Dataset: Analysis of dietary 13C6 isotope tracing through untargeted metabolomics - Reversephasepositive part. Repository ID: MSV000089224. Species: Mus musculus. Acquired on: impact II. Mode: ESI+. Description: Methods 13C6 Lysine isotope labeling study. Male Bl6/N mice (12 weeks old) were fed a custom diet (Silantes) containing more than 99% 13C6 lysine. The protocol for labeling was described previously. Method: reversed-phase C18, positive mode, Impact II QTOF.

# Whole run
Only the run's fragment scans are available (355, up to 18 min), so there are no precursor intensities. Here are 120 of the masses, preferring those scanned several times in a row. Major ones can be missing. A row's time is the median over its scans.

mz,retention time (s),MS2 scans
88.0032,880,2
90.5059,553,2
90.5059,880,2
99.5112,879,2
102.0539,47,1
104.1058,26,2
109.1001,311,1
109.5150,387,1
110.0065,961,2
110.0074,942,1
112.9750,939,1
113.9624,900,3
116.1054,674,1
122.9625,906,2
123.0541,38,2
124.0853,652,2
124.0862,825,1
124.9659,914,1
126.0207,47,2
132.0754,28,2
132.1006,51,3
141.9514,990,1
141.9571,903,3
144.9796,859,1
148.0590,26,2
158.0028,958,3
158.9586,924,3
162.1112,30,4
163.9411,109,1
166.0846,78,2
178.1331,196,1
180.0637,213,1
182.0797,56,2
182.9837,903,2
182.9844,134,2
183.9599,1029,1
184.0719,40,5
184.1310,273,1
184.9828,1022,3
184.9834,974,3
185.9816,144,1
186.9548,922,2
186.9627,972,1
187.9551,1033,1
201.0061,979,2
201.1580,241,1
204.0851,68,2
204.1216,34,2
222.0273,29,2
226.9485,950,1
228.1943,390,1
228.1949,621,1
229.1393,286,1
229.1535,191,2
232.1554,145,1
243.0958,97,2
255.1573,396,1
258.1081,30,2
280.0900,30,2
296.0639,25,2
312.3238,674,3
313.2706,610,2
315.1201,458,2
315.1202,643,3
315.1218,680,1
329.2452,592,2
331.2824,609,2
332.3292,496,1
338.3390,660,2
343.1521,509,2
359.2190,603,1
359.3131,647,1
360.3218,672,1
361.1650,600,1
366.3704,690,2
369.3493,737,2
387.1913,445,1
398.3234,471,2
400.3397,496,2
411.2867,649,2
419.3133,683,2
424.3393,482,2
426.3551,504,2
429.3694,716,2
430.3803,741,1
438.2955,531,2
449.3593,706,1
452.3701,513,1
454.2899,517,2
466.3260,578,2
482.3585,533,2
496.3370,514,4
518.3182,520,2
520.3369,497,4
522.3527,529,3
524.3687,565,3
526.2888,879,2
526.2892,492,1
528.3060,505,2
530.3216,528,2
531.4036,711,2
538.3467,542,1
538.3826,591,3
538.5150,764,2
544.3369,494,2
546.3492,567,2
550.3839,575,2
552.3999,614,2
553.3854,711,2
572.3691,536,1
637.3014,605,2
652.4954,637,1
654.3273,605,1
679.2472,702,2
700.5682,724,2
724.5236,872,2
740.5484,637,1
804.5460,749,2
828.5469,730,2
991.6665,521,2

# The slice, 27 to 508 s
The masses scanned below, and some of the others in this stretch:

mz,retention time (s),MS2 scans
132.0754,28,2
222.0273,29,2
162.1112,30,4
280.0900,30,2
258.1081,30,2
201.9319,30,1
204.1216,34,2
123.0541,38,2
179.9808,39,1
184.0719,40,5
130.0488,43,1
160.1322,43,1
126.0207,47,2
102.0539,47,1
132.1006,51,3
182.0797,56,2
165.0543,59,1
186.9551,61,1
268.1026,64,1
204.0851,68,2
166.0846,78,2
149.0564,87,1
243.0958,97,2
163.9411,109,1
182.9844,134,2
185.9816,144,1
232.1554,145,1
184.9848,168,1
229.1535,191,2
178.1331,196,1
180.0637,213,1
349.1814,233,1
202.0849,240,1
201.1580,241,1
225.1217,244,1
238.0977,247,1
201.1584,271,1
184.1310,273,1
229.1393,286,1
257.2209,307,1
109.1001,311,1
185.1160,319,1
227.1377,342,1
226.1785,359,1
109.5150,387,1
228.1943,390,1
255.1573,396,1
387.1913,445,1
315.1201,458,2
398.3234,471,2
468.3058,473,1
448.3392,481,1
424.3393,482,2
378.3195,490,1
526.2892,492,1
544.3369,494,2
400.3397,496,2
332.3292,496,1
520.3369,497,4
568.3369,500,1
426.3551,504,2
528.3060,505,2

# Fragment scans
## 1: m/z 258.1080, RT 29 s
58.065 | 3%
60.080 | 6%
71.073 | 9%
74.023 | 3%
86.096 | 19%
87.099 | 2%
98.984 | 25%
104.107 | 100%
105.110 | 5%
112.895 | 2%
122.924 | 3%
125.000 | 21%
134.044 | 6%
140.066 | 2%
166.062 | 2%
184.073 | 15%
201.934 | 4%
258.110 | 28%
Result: Putatively Glycero-3-phosphocholine (C8H20NO6P, [M+H]+): C[N+](C)(C)CCOP(=O)([O-])OCC(O)CO A positional isomer or stereoisomer could give the same spectrum.
Annotated peaks:
- 258.110 = precursor
- 184.073 = C5H15NO4P+ (loss of C3H6O2)
- 125.000 = C2H6O4P+ (loss of C6H15NO2)
- 104.107 = C5H14NO+ (loss of C3H7O5P)
- 98.984 = H4O4P+ (loss of C8H17NO2)
- 86.096 = C5H12N+ (loss of C3H9O6P)
- 60.080 = C3H10N+ (loss of C5H11O6P)
- 58.065 = C3H8N+

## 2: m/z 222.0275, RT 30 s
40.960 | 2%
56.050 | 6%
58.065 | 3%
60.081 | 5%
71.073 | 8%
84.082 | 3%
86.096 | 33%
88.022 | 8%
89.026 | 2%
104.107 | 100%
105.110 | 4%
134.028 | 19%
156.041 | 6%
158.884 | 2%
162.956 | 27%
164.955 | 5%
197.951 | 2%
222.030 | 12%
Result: Tentative composition C5H14KNO4P+. This ion alone may not settle the call.
Annotated peaks:
- 222.030 = precursor
- 162.956 = C2H5KO4P+ (loss of C3H9N)
- 104.107 = C5H14NO+ (loss of KO3P)
- 86.096 = C5H12N+ (loss of H2KO4P)
- 60.081 = C3H10N+ (loss of C2H4KO4P)
- 56.050 = C3H6N+

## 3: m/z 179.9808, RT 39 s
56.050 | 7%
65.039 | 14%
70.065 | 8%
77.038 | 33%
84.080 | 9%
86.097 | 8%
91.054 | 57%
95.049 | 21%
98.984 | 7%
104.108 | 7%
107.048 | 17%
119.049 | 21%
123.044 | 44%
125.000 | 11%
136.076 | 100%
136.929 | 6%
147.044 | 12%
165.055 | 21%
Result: Unknown.

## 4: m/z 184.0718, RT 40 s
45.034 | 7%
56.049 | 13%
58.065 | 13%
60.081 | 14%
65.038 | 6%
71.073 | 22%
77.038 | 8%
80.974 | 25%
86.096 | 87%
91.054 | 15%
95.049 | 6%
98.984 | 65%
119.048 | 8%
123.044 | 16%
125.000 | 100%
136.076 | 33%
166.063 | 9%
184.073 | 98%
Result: Best structure, with high confidence: Phosphocholine, C[N+](C)(C)CCOP(=O)([O-])O (C5H15NO4P, [M]+).
Possible structures for C5H14NO4P [M]+ (probability):
- Phosphocholine, C[N+](C)(C)CCOP(=O)([O-])O, p=94%
- something else, p=6%
Annotated peaks:
- 184.073 = precursor
- 166.063 = C5H13NO3P+ (loss of H2O)
- 125.000 = C2H6O4P+ (loss of C3H9N)
- 98.984 = H4O4P+ (loss of C5H11N)
- 86.096 = C5H12N+ (loss of H3PO4)
- 80.974 = H2O3P+ (loss of C5H13NO)
- 65.038 = C5H5+
- 60.081 = C3H10N+ protonated trimethylamine
- 58.065 = C3H8N+ dimethyliminium
- 56.049 = C3H6N+
- 45.034 = C2H5O+ (loss of C3H10NO3P)

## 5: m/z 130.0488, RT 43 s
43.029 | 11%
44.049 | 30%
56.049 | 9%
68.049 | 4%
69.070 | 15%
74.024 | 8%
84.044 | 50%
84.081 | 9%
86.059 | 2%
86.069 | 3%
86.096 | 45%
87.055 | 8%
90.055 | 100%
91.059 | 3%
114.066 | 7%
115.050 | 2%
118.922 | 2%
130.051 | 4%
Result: Composition C5H8NO3+; not identified further.
Annotated peaks:
- 130.051 = precursor
- 84.044 = C4H6NO+ (loss of CH2O2)
- 74.024 = C2H4NO2+ (loss of C3H4O)
- 56.049 = C3H6N+ (loss of C2H2O3)
- 44.049 = C2H6N+ (loss of C3H2O3)

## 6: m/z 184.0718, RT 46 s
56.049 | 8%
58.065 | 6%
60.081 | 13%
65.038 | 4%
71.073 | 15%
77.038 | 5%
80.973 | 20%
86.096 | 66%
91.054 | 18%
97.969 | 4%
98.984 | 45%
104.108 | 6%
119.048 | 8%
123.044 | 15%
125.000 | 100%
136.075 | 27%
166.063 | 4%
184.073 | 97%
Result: Composition C5H15NO4P+; not identified further.
Annotated peaks:
- 184.073 = precursor
- 166.063 = C5H13NO3P+ (loss of H2O)
- 125.000 = C2H6O4P+ (loss of C3H9N)
- 104.108 = C5H14NO+ (loss of HPO3)
- 98.984 = H4O4P+ (loss of C5H11N)
- 86.096 = C5H12N+ (loss of H3PO4)
- 80.973 = H2O3P+ (loss of C5H13NO)
- 60.081 = C3H10N+ (loss of C2H5O4P)
- 58.065 = C3H8N+ (loss of C2H7O4P)
- 56.049 = C3H6N+

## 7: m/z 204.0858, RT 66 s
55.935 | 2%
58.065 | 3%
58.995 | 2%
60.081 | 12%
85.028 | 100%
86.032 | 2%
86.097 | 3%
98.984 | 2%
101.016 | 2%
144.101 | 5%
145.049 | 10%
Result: Composition C8H14NO5+; not identified further.
Annotated peaks:
- 145.049 = C6H9O4+ (loss of C2H5NO)
- 85.028 = C4H5O2+ (loss of C4H9NO3)
- 60.081 = C3H10N+ (loss of C5H4O5)

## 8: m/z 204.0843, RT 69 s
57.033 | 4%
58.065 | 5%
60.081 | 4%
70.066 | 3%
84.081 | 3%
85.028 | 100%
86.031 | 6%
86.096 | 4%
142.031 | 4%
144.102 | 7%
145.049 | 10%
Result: Composition C8H14NO5+; not identified further.
Annotated peaks:
- 145.049 = C6H9O4+ (loss of C2H5NO)
- 85.028 = C4H5O2+ (loss of C4H9NO3)
- 60.081 = C3H10N+ (loss of C5H4O5)
- 58.065 = C3H8N+ (loss of C5H6O5)

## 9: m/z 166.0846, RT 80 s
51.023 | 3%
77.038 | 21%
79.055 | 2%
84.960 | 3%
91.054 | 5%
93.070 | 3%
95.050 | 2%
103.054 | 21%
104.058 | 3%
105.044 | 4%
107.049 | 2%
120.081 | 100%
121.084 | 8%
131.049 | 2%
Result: Best structure, with high confidence: Phenylalanine, NC(Cc1ccccc1)C(=O)O (C9H11NO2, [M+H]+).
Possible structures for C9H11NO2 [M+H]+ (probability):
- Phenylalanine, NC(Cc1ccccc1)C(=O)O, p=93%
- something else, p=7%
Annotated peaks:
- 120.081 = C8H10N+ phenylalanine immonium
- 103.054 = C8H7+ (loss of CH5NO2)
- 91.054 = C7H7+ benzyl/tropylium
- 77.038 = C6H5+ phenyl

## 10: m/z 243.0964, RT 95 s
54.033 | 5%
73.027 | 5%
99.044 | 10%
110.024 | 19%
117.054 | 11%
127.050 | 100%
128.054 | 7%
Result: Putatively Thymidine (C10H14N2O5, [M+H]+): [nH]1c(=O)c(C)cn(C2CC(O)C(CO)O2)c1=O Regioisomers cannot be ruled out by MS2.
Annotated peaks:
- 127.050 = C5H7N2O2+ (piece *n1cc(C)c(=O)[nH]c1=O)
- 117.054 = C5H9O3+ (piece *C1CC(O)C(CO)O1)
- 110.024 = C5H4NO2+ (loss of C5H11NO3)
- 99.044 = C5H7O2+ (loss of C5H8N2O3)
- 73.027 = C3H5O2+ (loss of C7H10N2O3)

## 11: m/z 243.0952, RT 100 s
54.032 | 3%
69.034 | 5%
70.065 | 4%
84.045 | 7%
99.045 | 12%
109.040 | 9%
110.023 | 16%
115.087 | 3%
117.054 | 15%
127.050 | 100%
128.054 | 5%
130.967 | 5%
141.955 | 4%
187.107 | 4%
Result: Level 2: Thymidine | C10H14N2O5 | [M+H]+ | Cc1cn(C2CC(O)C(CO)O2)c(=O)[nH]c1=O.
Annotated peaks:
- 127.050 = C5H7N2O2+ (piece *n1cc(C)c(=O)[nH]c1=O)
- 117.054 = C5H9O3+ (piece *C1CC(O)C(CO)O1)
- 110.023 = C5H4NO2+ (loss of C5H11NO3)
- 109.040 = C5H5N2O+ (loss of C5H10O4)
- 99.045 = C5H7O2+ (loss of C5H8N2O3)
- 84.045 = C4H6NO+ (loss of C6H9NO4)
- 69.034 = C4H5O+ (loss of C6H10N2O4)

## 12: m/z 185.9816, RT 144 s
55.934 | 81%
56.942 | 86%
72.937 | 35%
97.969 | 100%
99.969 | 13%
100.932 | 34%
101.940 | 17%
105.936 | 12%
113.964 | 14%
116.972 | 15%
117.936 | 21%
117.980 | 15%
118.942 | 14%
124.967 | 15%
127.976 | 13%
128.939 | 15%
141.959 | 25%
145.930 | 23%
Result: Reads as inorganic or metal-containing ion.

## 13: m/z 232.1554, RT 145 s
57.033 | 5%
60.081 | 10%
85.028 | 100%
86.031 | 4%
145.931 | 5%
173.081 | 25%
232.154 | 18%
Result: Composition C11H22NO4+; not identified further.
Annotated peaks:
- 232.154 = precursor
- 173.081 = C8H13O4+ (loss of C3H9N)
- 85.028 = C4H5O2+ (loss of C7H17NO2)
- 60.081 = C3H10N+ (loss of C8H12O4)
- 57.033 = C3H5O+ (loss of C8H17NO3)

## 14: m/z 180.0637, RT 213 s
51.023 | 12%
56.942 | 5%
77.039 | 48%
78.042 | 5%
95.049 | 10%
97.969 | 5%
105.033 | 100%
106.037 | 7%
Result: Composition C9H10NO3+; not identified further. Class: Benzene and substituted derivatives.
Annotated peaks:
- 105.033 = C7H5O+ (loss of C2H5NO2)
- 95.049 = C6H7O+ (loss of C3H3NO2)
- 77.039 = C6H5+ (loss of C3H5NO3)
- 51.023 = C4H3+ (loss of C5H7NO3)

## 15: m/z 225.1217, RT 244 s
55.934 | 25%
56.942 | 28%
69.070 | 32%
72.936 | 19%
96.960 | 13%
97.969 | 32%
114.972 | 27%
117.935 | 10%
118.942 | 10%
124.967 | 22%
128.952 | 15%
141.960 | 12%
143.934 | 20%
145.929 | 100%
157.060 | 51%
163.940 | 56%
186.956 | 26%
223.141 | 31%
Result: Tentative composition C11H17N2O3+. Much of the strong signal is not assigned to this ion.

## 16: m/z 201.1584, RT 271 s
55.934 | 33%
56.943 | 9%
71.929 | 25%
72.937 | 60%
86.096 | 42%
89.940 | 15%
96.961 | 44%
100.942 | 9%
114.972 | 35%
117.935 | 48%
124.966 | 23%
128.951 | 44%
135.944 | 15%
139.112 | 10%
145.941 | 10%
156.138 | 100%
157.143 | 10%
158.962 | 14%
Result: Likely formula C10H20N2O2 ([M+H]+, ion C10H21N2O2+). Much of the strong signal is not assigned to this ion.

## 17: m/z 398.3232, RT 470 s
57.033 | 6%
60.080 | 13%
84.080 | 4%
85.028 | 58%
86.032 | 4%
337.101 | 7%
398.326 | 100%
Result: Composition C23H44NO4+; not identified further. Class: Fatty Acyls.
Annotated peaks:
- 398.326 = precursor
- 85.028 = C4H5O2+
- 84.080 = C5H10N+
- 60.080 = C3H10N+
- 57.033 = C3H5O+

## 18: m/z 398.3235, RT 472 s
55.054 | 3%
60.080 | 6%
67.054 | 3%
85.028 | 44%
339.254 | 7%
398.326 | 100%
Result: acylcarnitine; CAR 16:1; C23H43NO4; [M+H]+.
Annotated peaks:
- 398.326 = precursor
- 339.254 = C20H35O4+ (loss of C3H9N)
- 85.028 = C4H5O2+
- 67.054 = C5H7+
- 60.080 = C3H10N+
- 55.054 = C4H7+

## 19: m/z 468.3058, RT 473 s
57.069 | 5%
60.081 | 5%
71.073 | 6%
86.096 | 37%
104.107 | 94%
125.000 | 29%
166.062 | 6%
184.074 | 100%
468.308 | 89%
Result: [M+H]+ of LPC 14:0, C22H46NO7P (rule-based lipid annotation). The spectrum gives chain length, not branching or attachment site.
Annotated peaks:
- 468.308 = precursor
- 184.074 = C5H15NO4P+
- 166.062 = C5H13NO3P+
- 125.000 = C2H6O4P+
- 104.107 = C5H14NO+
- 86.096 = C5H12N+
- 60.081 = C3H10N+
- 57.069 = C4H9+

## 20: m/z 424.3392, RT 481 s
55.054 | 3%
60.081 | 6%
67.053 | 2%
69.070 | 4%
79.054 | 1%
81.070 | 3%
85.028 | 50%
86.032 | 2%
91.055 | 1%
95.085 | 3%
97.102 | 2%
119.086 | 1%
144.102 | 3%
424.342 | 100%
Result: Composition C25H46NO4+; not identified further. Class: Fatty Acyls.
Annotated peaks:
- 424.342 = precursor
- 144.102 = C7H14NO2+
- 95.085 = C7H11+
- 85.028 = C4H5O2+
- 81.070 = C6H9+
- 69.070 = C5H9+
- 60.081 = C3H10N+
- 55.054 = C4H7+

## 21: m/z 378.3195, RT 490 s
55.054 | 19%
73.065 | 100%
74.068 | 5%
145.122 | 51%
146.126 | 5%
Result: Composition C20H44NO5+; not identified further.
Possible structures (probability):
- 1,6,11,16,21-pentaoxacyclopentacosane, C1CCOCCCCOCCCCOCCCCOCCCCOC1 as [M+NH4]+, p=49%
- 4-[4-[4-[4-(4-aminobutoxy)butoxy]butoxy]butoxy]butan-1-ol, NCCCCOCCCCOCCCCOCCCCOCCCCO as [M+H]+, p=6%
- something else, p=45%
Annotated peaks:
- 145.122 = C8H17O2+
- 73.065 = C4H9O+
- 55.054 = C4H7+

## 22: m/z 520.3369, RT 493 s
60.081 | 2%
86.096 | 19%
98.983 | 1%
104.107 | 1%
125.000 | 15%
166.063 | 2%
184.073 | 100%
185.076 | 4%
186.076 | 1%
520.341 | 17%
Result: C26H50NO7P, seen as [M+H]+: LPC 18:2. Double-bond position and branching are not determined.
Annotated peaks:
- 520.341 = precursor
- 184.073 = C5H15NO4P+
- 166.063 = C5H13NO3P+
- 125.000 = C2H6O4P+
- 104.107 = C5H14NO+
- 86.096 = C5H12N+

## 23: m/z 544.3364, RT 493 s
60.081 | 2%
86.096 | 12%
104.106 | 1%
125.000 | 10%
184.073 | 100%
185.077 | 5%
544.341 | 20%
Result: A weak lead: LPC 20:4, C28H50NO7P, [M+H]+.
Annotated peaks:
- 544.341 = precursor
- 184.073 = C5H15NO4P+
- 125.000 = C2H6O4P+
- 86.096 = C5H12N+

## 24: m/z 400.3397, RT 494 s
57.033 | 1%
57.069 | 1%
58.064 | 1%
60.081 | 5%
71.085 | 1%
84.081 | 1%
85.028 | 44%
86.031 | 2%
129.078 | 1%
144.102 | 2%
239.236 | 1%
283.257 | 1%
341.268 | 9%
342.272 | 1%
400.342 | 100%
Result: Composition C23H46NO4+; not identified further.
Annotated peaks:
- 400.342 = precursor
- 341.268 = C20H37O4+ (loss of C3H9N)
- 144.102 = C7H14NO2+
- 85.028 = C4H5O2+
- 60.081 = C3H10N+

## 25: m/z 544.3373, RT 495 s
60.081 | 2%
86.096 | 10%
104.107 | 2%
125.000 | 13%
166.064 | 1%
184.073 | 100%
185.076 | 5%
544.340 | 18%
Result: Level 3: LPC 20:4 | C28H50NO7P | [M+H]+. Double-bond position and branching are not determined.
Annotated peaks:
- 544.340 = precursor
- 184.073 = C5H15NO4P+
- 125.000 = C2H6O4P+
- 86.096 = C5H12N+

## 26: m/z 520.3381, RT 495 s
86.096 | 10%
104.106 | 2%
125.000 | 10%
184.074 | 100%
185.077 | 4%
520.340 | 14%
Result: LPC 18:2, C26H50NO7P, [M+H]+; lysophosphatidylcholine by its class-specific fragments. The chain is known only by its carbons and double bonds.
Annotated peaks:
- 520.340 = precursor
- 184.074 = C5H15NO4P+
- 125.000 = C2H6O4P+
- 86.096 = C5H12N+

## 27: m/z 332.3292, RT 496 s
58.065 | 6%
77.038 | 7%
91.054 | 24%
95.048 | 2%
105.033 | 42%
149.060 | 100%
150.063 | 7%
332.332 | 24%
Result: Tentative composition C23H42N+. Much of the strong signal is not assigned to this ion.

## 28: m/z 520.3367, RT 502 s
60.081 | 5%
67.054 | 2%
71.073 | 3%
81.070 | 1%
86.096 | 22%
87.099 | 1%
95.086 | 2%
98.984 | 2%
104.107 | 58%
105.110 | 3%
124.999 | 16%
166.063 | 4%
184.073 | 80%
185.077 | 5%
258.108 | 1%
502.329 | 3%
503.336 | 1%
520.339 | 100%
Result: Level 3: LPC 18:2 | C26H50NO7P | [M+H]+. The chain is known only by its carbons and double bonds.
Annotated peaks:
- 520.339 = precursor
- 184.073 = C5H15NO4P+
- 166.063 = C5H13NO3P+
- 124.999 = C2H6O4P+
- 104.107 = C5H14NO+
- 86.096 = C5H12N+
- 60.081 = C3H10N+

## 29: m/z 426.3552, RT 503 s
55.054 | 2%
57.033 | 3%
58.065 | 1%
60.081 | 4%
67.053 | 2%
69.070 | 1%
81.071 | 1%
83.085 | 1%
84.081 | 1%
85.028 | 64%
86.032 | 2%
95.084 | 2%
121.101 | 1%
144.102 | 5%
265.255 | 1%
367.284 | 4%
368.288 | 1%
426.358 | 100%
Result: Composition C25H48NO4+; not identified further.
Annotated peaks:
- 426.358 = precursor
- 367.284 = C22H39O4+ (loss of C3H9N)
- 144.102 = C7H14NO2+
- 85.028 = C4H5O2+
- 60.081 = C3H10N+
- 57.033 = C3H5O+

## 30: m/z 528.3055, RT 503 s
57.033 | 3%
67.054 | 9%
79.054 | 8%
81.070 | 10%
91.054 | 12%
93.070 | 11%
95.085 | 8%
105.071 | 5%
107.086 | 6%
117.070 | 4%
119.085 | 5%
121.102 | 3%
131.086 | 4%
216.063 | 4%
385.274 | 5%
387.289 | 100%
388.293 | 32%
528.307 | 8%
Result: LPE 22:5, C27H46NO7P, [M+H]+; lysophosphatidylethanolamine by its class-specific fragments. Double-bond position and branching are not determined.
Annotated peaks:
- 528.307 = precursor
- 387.289 = C25H39O3+ (loss of C2H8NO4P)
- 385.274 = C25H37O3+
- 216.063 = C5H15NO6P+
- 131.086 = C10H11+
- 119.085 = C9H11+
- 117.070 = C9H9+
- 107.086 = C8H11+
- 105.071 = C8H9+
- 95.085 = C7H11+
- 93.070 = C7H9+
- 91.054 = C7H7+
- 81.070 = C6H9+
- 79.054 = C6H7+
- 67.054 = C5H7+

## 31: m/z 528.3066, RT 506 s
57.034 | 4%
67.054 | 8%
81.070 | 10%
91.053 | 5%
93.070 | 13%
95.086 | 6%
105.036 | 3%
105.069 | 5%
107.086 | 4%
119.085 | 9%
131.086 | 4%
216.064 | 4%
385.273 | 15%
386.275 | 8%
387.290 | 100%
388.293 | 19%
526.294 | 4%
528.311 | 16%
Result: lysophosphatidylethanolamine; LPE 22:5; C27H46NO7P; [M+H]+. The chain is known only by its carbons and double bonds.
Annotated peaks:
- 528.311 = precursor
- 387.290 = C25H39O3+ (loss of C2H8NO4P)
- 119.085 = C9H11+
- 105.069 = C8H9+
- 95.086 = C7H11+
- 93.070 = C7H9+
- 91.053 = C7H7+
- 81.070 = C6H9+
- 67.054 = C5H7+
- 57.034 = C3H5O+

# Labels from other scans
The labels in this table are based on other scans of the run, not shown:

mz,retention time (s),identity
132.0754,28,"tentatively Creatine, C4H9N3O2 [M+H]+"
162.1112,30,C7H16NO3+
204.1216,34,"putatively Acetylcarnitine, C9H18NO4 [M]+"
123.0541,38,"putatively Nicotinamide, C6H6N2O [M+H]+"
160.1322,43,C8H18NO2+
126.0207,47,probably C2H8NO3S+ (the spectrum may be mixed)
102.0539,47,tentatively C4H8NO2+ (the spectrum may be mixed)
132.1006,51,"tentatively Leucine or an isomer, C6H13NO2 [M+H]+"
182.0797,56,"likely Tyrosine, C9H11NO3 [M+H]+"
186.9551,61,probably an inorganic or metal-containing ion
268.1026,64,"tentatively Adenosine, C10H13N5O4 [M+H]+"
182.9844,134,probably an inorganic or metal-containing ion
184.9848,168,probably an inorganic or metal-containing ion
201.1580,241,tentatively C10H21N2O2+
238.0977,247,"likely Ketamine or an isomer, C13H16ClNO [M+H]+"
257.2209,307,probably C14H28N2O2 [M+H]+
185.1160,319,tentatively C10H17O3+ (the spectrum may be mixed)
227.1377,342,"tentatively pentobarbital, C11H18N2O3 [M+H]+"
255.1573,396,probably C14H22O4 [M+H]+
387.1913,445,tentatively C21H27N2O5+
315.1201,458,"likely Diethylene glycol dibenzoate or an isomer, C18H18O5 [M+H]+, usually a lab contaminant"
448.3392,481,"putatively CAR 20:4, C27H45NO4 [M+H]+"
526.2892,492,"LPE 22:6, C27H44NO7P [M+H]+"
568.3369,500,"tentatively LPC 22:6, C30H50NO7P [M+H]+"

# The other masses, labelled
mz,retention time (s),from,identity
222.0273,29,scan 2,tentatively C5H14KNO4P+
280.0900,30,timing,probably [M+Na]+ of the molecule that gives 258.1081 (putatively Glycero-3-phosphocholine)
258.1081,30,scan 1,"putatively Glycero-3-phosphocholine, C8H20NO6P [M+H]+"
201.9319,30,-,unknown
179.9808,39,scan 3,unknown
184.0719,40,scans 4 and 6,"Phosphocholine, C5H15NO4P [M]+"
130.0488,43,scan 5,C5H8NO3+
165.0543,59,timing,probably [M+H-NH3]+ of the molecule that gives 182.0797 (likely Tyrosine)
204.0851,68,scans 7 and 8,C8H14NO5+
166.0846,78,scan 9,"Phenylalanine, C9H11NO2 [M+H]+"
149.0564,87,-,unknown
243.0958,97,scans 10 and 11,"putatively Thymidine, C10H14N2O5 [M+H]+"
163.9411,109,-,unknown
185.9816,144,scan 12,probably an inorganic or metal-containing ion
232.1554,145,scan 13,C11H22NO4+
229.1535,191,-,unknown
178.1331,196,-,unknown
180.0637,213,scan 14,C9H10NO3+
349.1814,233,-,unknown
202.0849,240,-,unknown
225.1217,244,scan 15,tentatively C11H17N2O3+ (the spectrum may be mixed)
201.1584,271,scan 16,probably C10H20N2O2 [M+H]+ (the spectrum may be mixed)
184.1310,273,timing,probably [M+H-NH3]+ of the molecule that gives 201.1584 (C10H20N2O2)
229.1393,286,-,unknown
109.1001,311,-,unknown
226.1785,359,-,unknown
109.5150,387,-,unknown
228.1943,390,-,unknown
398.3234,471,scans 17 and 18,"CAR 16:1, C23H43NO4 [M+H]+"
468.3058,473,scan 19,"LPC 14:0, C22H46NO7P [M+H]+"
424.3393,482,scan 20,C25H46NO4+
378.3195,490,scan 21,C20H44NO5+
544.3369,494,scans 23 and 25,"LPC 20:4, C28H50NO7P [M+H]+"
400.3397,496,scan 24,C23H46NO4+
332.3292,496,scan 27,tentatively C23H42N+ (the spectrum may be mixed)
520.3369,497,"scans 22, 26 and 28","putatively LPC 18:2, C26H50NO7P [M+H]+"
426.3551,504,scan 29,C25H48NO4+
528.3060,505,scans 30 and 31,"LPE 22:5, C27H46NO7P [M+H]+"

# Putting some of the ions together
- At 30 s, 2 masses probably come from one molecule, putatively Glycero-3-phosphocholine (C8H20NO6P): 258.1081 [M+H]+ and 280.0900 [M+Na]+.
- At 56 s, 2 masses probably come from one molecule, likely Tyrosine (C9H11NO3): 182.0797 [M+H]+ and 165.0543 [M+H-NH3]+.
- At 271 s, 2 masses probably come from one molecule, C10H20N2O2: 201.1584 [M+H]+ and 184.1310 [M+H-NH3]+.